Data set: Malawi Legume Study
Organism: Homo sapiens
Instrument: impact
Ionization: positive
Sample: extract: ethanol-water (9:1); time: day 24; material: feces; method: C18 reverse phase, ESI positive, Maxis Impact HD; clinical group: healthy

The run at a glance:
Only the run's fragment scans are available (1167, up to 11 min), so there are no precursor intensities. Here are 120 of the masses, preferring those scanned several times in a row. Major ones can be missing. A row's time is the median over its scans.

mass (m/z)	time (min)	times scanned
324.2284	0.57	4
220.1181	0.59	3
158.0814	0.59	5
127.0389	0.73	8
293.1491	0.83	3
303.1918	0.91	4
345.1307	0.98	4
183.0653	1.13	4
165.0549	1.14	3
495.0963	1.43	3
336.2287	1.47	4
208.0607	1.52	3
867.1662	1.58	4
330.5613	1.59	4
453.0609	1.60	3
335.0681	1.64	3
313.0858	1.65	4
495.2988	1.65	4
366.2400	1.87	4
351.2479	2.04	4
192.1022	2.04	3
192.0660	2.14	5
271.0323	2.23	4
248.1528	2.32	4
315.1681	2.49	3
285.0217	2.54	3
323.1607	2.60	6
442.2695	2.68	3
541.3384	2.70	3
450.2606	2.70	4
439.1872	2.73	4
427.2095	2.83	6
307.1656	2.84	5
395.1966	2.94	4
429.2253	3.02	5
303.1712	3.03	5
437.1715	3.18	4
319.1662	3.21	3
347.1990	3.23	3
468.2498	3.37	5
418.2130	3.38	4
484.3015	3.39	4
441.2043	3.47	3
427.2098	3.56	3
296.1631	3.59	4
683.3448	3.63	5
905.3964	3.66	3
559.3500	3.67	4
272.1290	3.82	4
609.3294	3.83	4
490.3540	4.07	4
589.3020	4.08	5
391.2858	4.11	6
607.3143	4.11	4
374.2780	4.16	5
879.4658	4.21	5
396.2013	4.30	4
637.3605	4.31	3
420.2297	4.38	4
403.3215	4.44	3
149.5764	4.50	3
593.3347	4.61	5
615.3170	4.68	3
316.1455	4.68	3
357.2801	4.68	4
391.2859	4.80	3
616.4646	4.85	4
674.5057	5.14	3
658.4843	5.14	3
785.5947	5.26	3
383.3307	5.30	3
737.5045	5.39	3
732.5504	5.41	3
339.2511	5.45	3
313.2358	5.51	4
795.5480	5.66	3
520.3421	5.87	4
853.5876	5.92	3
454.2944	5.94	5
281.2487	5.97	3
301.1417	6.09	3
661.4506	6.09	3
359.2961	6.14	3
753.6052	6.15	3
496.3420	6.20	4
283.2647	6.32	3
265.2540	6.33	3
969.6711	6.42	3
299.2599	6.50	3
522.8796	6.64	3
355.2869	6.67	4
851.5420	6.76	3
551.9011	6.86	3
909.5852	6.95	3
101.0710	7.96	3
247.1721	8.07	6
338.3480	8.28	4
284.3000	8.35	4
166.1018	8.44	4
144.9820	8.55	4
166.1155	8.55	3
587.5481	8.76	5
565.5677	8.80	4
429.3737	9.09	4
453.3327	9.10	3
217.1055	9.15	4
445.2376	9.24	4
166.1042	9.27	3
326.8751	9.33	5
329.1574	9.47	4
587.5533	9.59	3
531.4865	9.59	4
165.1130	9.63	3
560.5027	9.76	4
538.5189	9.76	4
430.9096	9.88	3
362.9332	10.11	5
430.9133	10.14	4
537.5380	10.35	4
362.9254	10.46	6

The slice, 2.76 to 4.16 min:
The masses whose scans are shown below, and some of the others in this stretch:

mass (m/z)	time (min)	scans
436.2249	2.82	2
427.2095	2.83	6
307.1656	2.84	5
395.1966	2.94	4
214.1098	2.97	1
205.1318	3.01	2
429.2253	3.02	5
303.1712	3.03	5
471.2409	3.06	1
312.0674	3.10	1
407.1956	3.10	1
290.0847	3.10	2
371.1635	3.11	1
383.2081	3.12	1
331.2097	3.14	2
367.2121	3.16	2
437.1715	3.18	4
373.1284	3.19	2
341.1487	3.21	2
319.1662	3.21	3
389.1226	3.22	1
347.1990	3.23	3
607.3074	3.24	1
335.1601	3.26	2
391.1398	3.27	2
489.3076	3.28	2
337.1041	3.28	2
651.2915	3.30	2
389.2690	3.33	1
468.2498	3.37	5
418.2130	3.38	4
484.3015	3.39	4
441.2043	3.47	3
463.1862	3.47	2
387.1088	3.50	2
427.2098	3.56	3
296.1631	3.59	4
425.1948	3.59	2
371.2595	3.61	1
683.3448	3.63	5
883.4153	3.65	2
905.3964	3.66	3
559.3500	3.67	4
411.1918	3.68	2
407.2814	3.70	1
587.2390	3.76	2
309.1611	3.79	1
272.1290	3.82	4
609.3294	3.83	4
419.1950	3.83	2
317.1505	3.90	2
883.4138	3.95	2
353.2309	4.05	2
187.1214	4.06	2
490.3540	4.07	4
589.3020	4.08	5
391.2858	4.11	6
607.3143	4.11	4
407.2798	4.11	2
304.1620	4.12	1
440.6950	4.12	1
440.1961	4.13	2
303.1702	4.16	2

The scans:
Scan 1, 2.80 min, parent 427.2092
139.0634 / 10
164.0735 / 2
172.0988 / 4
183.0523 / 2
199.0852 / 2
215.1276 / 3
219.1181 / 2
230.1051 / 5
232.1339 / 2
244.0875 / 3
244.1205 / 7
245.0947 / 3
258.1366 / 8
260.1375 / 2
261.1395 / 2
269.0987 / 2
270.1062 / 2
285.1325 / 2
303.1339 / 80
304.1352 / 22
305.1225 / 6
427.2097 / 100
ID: No confident formula. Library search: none.

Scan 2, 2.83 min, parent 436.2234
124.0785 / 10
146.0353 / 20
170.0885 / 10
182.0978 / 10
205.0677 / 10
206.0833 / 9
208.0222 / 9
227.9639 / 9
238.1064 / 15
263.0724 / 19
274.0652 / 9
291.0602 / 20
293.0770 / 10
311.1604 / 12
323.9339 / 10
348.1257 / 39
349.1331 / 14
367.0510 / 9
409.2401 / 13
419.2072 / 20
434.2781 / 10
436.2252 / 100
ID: Tentative composition C25H30N3O4+. This scan alone may not settle the call.

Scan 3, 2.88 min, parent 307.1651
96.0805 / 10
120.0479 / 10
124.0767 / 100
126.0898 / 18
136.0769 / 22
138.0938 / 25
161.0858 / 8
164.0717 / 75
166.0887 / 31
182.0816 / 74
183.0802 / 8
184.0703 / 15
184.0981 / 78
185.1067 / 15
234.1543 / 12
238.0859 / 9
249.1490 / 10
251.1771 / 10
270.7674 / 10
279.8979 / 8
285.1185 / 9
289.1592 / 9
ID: Tentative composition C16H23N2O4+. Confidence 0.55.
Assigned peaks:
  96.0805 C6H10N+
  124.0767 C7H10NO+
  136.0769 C8H10NO+
  164.0717 C9H10NO2+
  182.0816 C9H12NO3+
  183.0802 C13H11O+
  184.0981 C9H14NO3+
  185.1067 C12H13N2+
  249.1490 C15H21O3+ loss of CH2N2O
  251.1771 C14H23N2O2+ loss of C2O2

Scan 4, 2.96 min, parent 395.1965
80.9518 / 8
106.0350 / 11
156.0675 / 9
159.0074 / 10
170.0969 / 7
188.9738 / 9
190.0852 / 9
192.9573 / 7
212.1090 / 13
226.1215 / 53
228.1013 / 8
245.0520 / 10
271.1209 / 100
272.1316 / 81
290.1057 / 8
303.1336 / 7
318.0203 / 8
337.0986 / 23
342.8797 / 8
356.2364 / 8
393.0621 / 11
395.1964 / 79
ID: Tentative composition C23H27N2O4+. Confidence 0.68.
Assigned peaks:
  170.0969 C12H12N+
  190.0852 C11H12NO2+
  226.1215 C15H16NO+
  228.1013 C14H14NO2+
  303.1336 C16H19N2O4+ loss of C7H8
  395.1964 C23H27N2O4+ (precursor)

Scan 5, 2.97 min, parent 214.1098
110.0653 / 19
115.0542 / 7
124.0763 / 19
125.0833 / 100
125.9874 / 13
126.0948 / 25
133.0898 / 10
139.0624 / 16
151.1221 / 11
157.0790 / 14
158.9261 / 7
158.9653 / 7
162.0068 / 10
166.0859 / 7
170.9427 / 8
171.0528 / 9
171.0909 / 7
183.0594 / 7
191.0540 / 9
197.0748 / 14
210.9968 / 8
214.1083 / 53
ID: No confident formula. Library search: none.

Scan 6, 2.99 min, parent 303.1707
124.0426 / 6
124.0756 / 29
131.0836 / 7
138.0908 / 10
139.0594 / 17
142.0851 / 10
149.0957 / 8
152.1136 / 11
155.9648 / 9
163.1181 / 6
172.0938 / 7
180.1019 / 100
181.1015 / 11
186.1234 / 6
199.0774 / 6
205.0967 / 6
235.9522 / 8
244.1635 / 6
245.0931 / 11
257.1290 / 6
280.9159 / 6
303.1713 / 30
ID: C17H23N2O3+; most likely C17H22N2O3 as [M+H]+. No structure assigned. Confidence 0.93.
Assigned peaks:
  124.0756 C7H10NO+
  138.0908 C8H12NO+
  142.0851 C7H12NO2+
  149.0957 C10H13O+
  180.1019 C10H14NO2+
  181.1015 C14H13+
  205.0967 C11H13N2O2+ loss of C6H10O
  245.0931 C13H13N2O3+ loss of C4H10
  257.1290 C15H17N2O2+ loss of C2H6O
  303.1713 C17H23N2O3+ (precursor)

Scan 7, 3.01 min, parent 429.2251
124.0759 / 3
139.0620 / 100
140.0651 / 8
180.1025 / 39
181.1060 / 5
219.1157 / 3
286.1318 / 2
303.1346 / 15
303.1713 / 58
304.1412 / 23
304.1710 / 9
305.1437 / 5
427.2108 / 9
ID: Tentative composition C21H29N6O4+. This scan alone may not settle the call. Confidence 0.75.
Assigned peaks:
  139.0620 C5H7N4O+
  180.1025 C10H14NO2+
  303.1346 C16H19N2O4+
  303.1713 C17H23N2O3+
  304.1412 C14H18N5O3+

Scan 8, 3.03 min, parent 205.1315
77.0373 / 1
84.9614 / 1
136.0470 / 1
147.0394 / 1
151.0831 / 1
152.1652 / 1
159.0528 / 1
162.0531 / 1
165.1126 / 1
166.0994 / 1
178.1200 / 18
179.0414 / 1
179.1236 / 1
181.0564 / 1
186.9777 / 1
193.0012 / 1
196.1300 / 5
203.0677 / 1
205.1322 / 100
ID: Composition C10H18N2NaO+; not identified further. This scan alone may not settle the call. Confidence 0.92.
Assigned peaks:
  178.1200 C9H17NNaO+ loss of HCN
  205.1322 C10H18N2NaO+ (precursor)

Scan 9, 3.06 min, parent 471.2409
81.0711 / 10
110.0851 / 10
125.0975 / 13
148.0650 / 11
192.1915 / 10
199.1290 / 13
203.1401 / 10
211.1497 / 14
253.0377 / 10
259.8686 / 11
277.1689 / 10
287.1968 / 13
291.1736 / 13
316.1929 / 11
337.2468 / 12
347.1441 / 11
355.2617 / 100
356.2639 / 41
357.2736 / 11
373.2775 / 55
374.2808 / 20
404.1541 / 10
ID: Composition C24H39O7S+; not identified further. This scan alone may not settle the call. Some main peaks are unassigned, so the spectrum may be mixed.

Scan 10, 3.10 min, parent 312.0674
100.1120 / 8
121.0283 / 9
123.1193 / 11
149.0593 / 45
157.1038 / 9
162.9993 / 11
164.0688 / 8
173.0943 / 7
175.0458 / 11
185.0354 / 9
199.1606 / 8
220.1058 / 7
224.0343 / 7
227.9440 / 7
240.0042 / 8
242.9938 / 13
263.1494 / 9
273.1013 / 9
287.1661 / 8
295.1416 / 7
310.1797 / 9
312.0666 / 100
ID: Composition C15H15NNaO3S+; not identified further. This ion alone may not settle the call.

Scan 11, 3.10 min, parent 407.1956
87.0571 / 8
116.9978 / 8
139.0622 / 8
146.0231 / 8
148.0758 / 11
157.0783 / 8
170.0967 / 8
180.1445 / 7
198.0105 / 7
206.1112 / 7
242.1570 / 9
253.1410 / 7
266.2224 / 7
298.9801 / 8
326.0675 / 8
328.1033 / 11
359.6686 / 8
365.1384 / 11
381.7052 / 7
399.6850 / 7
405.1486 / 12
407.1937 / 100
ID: Tentative composition C22H28N2NaO4+. This ion alone may not settle the call.

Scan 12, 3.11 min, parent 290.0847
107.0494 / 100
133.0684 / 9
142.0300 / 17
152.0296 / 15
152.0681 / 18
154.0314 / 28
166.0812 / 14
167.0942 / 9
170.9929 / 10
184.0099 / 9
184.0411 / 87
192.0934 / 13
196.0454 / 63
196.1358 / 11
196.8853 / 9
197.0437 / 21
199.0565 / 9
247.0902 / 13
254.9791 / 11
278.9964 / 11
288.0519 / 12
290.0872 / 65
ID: Tentative composition C15H16NO3S+.

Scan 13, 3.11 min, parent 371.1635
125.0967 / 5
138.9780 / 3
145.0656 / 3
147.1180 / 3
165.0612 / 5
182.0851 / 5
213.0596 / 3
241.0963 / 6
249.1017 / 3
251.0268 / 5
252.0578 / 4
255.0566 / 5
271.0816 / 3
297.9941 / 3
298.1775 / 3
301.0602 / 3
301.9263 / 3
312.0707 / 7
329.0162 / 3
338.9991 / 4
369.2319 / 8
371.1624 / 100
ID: Tentative composition C18H22F2N4NaO+. This ion alone may not settle the call.

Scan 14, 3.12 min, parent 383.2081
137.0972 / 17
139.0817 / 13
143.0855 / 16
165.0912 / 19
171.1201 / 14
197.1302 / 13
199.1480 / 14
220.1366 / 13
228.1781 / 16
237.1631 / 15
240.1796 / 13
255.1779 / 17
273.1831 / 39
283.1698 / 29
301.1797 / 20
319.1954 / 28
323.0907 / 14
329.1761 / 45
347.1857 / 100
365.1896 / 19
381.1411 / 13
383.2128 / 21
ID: Precursor loses 2 H2O to 347.1857, 3 H2O to 329.1761. Low-mass fragments fit 143.0855 C11H11+, 137.0972 C9H13O+. No confident formula. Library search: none.

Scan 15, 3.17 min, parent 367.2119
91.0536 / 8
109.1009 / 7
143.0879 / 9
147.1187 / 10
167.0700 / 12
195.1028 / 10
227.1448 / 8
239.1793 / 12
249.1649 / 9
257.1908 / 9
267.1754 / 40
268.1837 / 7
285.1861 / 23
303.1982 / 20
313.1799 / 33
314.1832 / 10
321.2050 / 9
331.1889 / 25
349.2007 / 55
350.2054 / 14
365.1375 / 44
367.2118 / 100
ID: C20H31O6+; most likely C20H30O6 as [M+H]+. No structure assigned. Confidence 0.82.
Assigned peaks:
  91.0536 C7H7+
  109.1009 C8H13+
  167.0700 C9H11O3+
  195.1028 C11H15O3+
  239.1793 C18H23+
  249.1649 C19H21+
  257.1908 C18H25O+
  267.1754 C19H23O+
  285.1861 C19H25O2+
  313.1799 C20H25O3+ loss of 3 H2O
  321.2050 C19H29O4+ loss of CH2O2
  331.1889 C20H27O4+ loss of 2 H2O
  349.2007 C20H29O5+ loss of H2O
  367.2118 C20H31O6+ (precursor)
Structure candidates for C20H30O6 [M+H]+, most likely first:
  CC1C(=O)C23CC1CCC2(O)C1(C)CCCC(C)(C(=O)O)C1C(O)C3O: 0.06
  CC1(C(=O)O)CCCC2(C)C1CCC13CC(CC(O)C12)C(O)(CO)C3=O: 0.05
  Chaparrolide, CC1CC(O)C(O)C2(C)C1CC1OC(=O)CC3C(C)C(O)C(=O)C2C13C: 0.04
  not listed: 0.85

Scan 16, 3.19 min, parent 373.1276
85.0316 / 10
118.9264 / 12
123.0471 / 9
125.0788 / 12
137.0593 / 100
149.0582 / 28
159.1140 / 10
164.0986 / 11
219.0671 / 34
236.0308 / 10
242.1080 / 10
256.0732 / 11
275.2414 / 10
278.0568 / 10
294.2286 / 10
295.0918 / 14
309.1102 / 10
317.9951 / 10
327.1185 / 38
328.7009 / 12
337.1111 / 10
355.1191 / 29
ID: C20H21O7+; most likely C20H20O7 as [M+H]+. No structure assigned.

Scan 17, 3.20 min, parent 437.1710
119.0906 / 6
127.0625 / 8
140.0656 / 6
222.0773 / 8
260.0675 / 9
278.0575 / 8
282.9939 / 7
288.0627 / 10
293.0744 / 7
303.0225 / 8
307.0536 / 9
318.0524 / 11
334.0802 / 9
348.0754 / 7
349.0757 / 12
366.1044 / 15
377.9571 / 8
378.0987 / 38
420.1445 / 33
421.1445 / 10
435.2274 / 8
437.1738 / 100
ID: Tentative composition C24H25N2O6+. This scan alone may not settle the call.

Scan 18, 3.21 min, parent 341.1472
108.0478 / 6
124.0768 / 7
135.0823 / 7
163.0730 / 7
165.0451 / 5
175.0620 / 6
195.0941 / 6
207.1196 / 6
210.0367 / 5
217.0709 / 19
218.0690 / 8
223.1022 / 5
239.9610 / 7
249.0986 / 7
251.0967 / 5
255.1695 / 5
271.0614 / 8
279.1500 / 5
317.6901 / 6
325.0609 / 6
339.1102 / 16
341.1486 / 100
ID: Tentative composition C17H22N2NaO4+.

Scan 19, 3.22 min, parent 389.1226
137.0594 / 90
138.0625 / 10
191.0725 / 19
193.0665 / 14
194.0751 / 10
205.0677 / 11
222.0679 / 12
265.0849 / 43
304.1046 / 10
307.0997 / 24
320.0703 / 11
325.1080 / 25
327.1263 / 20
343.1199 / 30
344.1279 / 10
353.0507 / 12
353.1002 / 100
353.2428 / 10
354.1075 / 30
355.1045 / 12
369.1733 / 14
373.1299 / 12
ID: Tentative composition C20H21O8+. Confidence 0.79.
Assigned peaks:
  137.0594 C8H9O2+
  265.0849 C17H13O3+
  325.1080 C19H17O5+ loss of CH2O2 + H2O
  343.1199 C19H19O6+ loss of CH2O2
  353.1002 C20H17O6+ loss of 2 H2O

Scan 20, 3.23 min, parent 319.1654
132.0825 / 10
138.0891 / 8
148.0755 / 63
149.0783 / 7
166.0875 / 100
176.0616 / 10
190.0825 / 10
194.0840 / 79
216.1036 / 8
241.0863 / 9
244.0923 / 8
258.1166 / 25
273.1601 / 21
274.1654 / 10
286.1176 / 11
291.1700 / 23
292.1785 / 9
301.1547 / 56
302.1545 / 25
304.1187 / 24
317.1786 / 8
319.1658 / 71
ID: C17H23N2O4+; most likely C17H22N2O4 as [M+H]+. No structure assigned. This scan alone may not settle the call. Confidence 0.84.
Assigned peaks:
  148.0755 C9H10NO+
  166.0875 C9H12NO2+
  216.1036 C13H14NO2+
  241.0863 C15H13O3+
  273.1601 C16H21N2O2+ loss of CH2O2
  291.1700 C16H23N2O3+ loss of CO
  301.1547 C17H21N2O3+ loss of H2O
  319.1658 C17H23N2O4+ (precursor)

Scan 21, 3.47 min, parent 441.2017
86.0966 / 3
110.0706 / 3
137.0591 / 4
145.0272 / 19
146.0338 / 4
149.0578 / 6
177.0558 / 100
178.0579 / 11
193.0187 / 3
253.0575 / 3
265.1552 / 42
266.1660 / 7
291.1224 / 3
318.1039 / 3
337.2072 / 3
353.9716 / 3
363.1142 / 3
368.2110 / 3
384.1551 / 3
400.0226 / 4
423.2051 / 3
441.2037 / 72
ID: [M+H]+ of C24H28N2O6. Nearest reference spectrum Diferuloyl putrescine, c1c(C=CC(=O)NCCCCNC(=O)C=Cc2ccc(O)c(OC)c2)ccc(O)c1OC; the fit is partial, so an isomer is as likely.
Assigned peaks:
  145.0272 C9H5O2+
  177.0558 C10H9O3+
  265.1552 C14H21N2O3+
  441.2037 C24H29N2O6+ (precursor)

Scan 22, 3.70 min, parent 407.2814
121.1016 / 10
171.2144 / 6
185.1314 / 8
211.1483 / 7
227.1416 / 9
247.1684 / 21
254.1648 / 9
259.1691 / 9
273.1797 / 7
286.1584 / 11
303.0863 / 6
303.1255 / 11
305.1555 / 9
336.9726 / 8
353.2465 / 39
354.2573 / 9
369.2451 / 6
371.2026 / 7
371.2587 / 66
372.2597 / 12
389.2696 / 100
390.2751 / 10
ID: Composition C24H39O5+; not identified further. Confidence 0.96.
Assigned peaks:
  121.1016 C9H13+
  185.1314 C14H17+
  211.1483 C16H19+
  247.1684 C16H23O2+
  259.1691 C17H23O2+
  353.2465 C24H33O2+ loss of 3 H2O
  371.2587 C24H35O3+ loss of 2 H2O
  389.2696 C24H37O4+ loss of H2O

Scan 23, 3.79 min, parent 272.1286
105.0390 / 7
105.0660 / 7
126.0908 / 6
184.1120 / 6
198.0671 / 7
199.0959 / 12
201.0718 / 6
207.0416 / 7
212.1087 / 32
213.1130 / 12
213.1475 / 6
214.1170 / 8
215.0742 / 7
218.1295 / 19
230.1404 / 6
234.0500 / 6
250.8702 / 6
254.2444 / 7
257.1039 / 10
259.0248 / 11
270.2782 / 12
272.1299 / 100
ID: C16H18NO3+; most likely C16H17NO3 as [M+H]+. No structure assigned.

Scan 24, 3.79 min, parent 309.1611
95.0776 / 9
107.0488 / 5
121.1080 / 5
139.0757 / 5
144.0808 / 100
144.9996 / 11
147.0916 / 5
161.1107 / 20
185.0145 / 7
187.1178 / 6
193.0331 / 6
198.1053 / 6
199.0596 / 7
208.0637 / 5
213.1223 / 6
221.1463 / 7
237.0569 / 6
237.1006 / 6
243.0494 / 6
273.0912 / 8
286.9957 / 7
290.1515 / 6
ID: Tentative composition C19H21N2O2+. Confidence 0.66.
Assigned peaks:
  107.0488 C7H7O+
  139.0757 C8H11O2+
  144.0808 C10H10N+
  147.0916 C9H11N2+
  237.1006 C15H13N2O+ loss of C4H8O
Structure candidates for C19H20N2O2 [M+H]+, most likely first:
  N-[2-(1H-indol-3-yl)ethyl]-2-(2-methoxyphenyl)acetamide, COc1ccccc1CC(=O)NCCc1c[nH]c2ccccc12: 0.07
  N-[2-(1H-indol-3-yl)ethyl]-3-phenoxypropanamide, O=C(CCOc1ccccc1)NCCc1c[nH]c2ccccc12: 0.04
  3-(4-hydroxyphenyl)-N-[2-(1H-indol-3-yl)ethyl]propanamide, O=C(CCc1ccc(O)cc1)NCCc1c[nH]c2ccccc12 (in silico): 0.04
  3-(3-hydroxyphenyl)-N-[2-(1H-indol-3-yl)ethyl]propanamide, O=C(CCc1cccc(O)c1)NCCc1c[nH]c2ccccc12 (in silico): 0.03
  not listed: 0.82

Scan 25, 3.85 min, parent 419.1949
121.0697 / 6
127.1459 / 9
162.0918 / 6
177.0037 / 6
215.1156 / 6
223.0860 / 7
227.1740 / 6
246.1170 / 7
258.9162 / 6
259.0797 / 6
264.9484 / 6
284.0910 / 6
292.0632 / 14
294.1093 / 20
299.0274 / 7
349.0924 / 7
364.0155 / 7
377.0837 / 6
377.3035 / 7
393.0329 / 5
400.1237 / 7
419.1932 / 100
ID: Composition C23H28N2NaO4+; not identified further. This ion alone may not settle the call.

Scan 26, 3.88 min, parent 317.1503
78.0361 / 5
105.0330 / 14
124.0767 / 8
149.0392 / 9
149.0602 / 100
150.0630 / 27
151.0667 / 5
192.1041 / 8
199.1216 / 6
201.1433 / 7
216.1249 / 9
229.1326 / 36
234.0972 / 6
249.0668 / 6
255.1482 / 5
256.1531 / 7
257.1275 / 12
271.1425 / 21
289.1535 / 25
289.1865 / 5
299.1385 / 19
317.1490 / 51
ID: C17H21N2O4+; most likely C17H20N2O4 as [M+H]+. No structure assigned. Confidence 0.74.
Assigned peaks:
  105.0330 C7H5O+
  124.0767 C7H10NO+
  149.0602 C9H9O2+
  199.1216 C13H15N2+
  229.1326 C14H17N2O+ loss of C3H4O3
  255.1482 C16H19N2O+ loss of CH2O3
  257.1275 C15H17N2O2+ loss of C2H4O2
  271.1425 C16H19N2O2+ loss of CH2O2
  289.1535 C16H21N2O3+ loss of CO
  299.1385 C17H19N2O3+ loss of H2O
  317.1490 C17H21N2O4+ (precursor)

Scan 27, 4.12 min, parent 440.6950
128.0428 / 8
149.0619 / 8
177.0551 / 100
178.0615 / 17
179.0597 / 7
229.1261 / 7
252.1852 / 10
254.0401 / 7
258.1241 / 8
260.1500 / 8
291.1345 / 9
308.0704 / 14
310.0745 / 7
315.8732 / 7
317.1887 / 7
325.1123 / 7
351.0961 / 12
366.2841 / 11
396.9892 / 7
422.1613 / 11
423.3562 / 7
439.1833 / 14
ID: No confident formula. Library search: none.

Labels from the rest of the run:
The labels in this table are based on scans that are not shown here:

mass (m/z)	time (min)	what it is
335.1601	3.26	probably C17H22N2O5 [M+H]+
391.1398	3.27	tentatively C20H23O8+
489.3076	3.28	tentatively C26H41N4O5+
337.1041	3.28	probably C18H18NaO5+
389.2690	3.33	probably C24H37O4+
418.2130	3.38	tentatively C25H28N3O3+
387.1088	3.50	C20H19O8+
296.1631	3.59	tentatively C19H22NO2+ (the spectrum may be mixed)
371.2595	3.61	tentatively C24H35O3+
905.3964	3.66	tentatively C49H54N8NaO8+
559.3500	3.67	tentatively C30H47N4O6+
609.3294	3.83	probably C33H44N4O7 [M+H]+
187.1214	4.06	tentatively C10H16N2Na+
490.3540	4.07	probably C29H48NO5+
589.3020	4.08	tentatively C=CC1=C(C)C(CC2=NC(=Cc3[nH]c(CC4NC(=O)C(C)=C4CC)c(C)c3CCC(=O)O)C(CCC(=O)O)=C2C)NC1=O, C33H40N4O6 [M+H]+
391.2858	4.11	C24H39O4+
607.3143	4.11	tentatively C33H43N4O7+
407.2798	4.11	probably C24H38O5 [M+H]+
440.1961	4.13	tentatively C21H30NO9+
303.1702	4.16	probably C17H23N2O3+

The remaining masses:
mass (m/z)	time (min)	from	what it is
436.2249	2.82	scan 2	tentatively C25H30N3O4+
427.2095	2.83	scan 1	unlabelled
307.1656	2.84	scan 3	tentatively C16H23N2O4+
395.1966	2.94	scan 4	tentatively C23H27N2O4+
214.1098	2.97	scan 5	unlabelled
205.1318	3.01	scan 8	probably C10H18N2NaO+
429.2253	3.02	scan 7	tentatively C21H29N6O4+
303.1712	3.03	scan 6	probably C17H22N2O3 [M+H]+
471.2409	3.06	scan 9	probably C24H39O7S+ (the spectrum may be mixed)
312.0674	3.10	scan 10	probably C15H15NNaO3S+
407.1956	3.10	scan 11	tentatively C22H28N2NaO4+
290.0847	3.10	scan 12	tentatively C15H16NO3S+
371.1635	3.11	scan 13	tentatively C18H22F2N4NaO+
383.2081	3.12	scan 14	unlabelled
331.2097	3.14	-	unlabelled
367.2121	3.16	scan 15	probably C20H30O6 [M+H]+
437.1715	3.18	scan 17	tentatively C24H25N2O6+
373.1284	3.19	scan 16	probably C20H20O7 [M+H]+
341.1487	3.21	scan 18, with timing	probably [M+Na]+ of the molecule that gives 319.1662 (C17H22N2O4)
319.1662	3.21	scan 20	probably C17H22N2O4 [M+H]+
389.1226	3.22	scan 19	tentatively C20H21O8+
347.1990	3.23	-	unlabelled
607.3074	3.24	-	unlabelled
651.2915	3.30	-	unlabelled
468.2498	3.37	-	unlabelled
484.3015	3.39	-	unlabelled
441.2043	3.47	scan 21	tentatively Diferuloyl putrescine or an isomer, C24H28N2O6 [M+H]+
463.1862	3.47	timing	probably [M+Na]+ of the molecule that gives 441.2043 (tentatively Diferuloyl putrescine or an isomer)
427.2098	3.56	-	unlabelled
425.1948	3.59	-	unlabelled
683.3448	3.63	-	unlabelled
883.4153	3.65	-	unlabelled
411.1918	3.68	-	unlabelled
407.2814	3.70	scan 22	C24H39O5+
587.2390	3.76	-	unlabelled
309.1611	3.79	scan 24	tentatively C19H21N2O2+
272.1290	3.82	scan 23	probably C16H17NO3 [M+H]+
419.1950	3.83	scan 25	probably C23H28N2NaO4+
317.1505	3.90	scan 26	probably C17H20N2O4 [M+H]+
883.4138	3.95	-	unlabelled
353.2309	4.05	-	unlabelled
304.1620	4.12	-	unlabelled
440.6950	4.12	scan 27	unlabelled

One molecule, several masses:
- At 3.21 min, 2 masses probably come from one molecule, C17H22N2O4: 319.1662 [M+H]+ and 341.1487 [M+Na]+.
- At 3.47 min, 2 masses probably come from one molecule, tentatively Diferuloyl putrescine or an isomer (C24H28N2O6): 441.2043 [M+H]+ and 463.1862 [M+Na]+.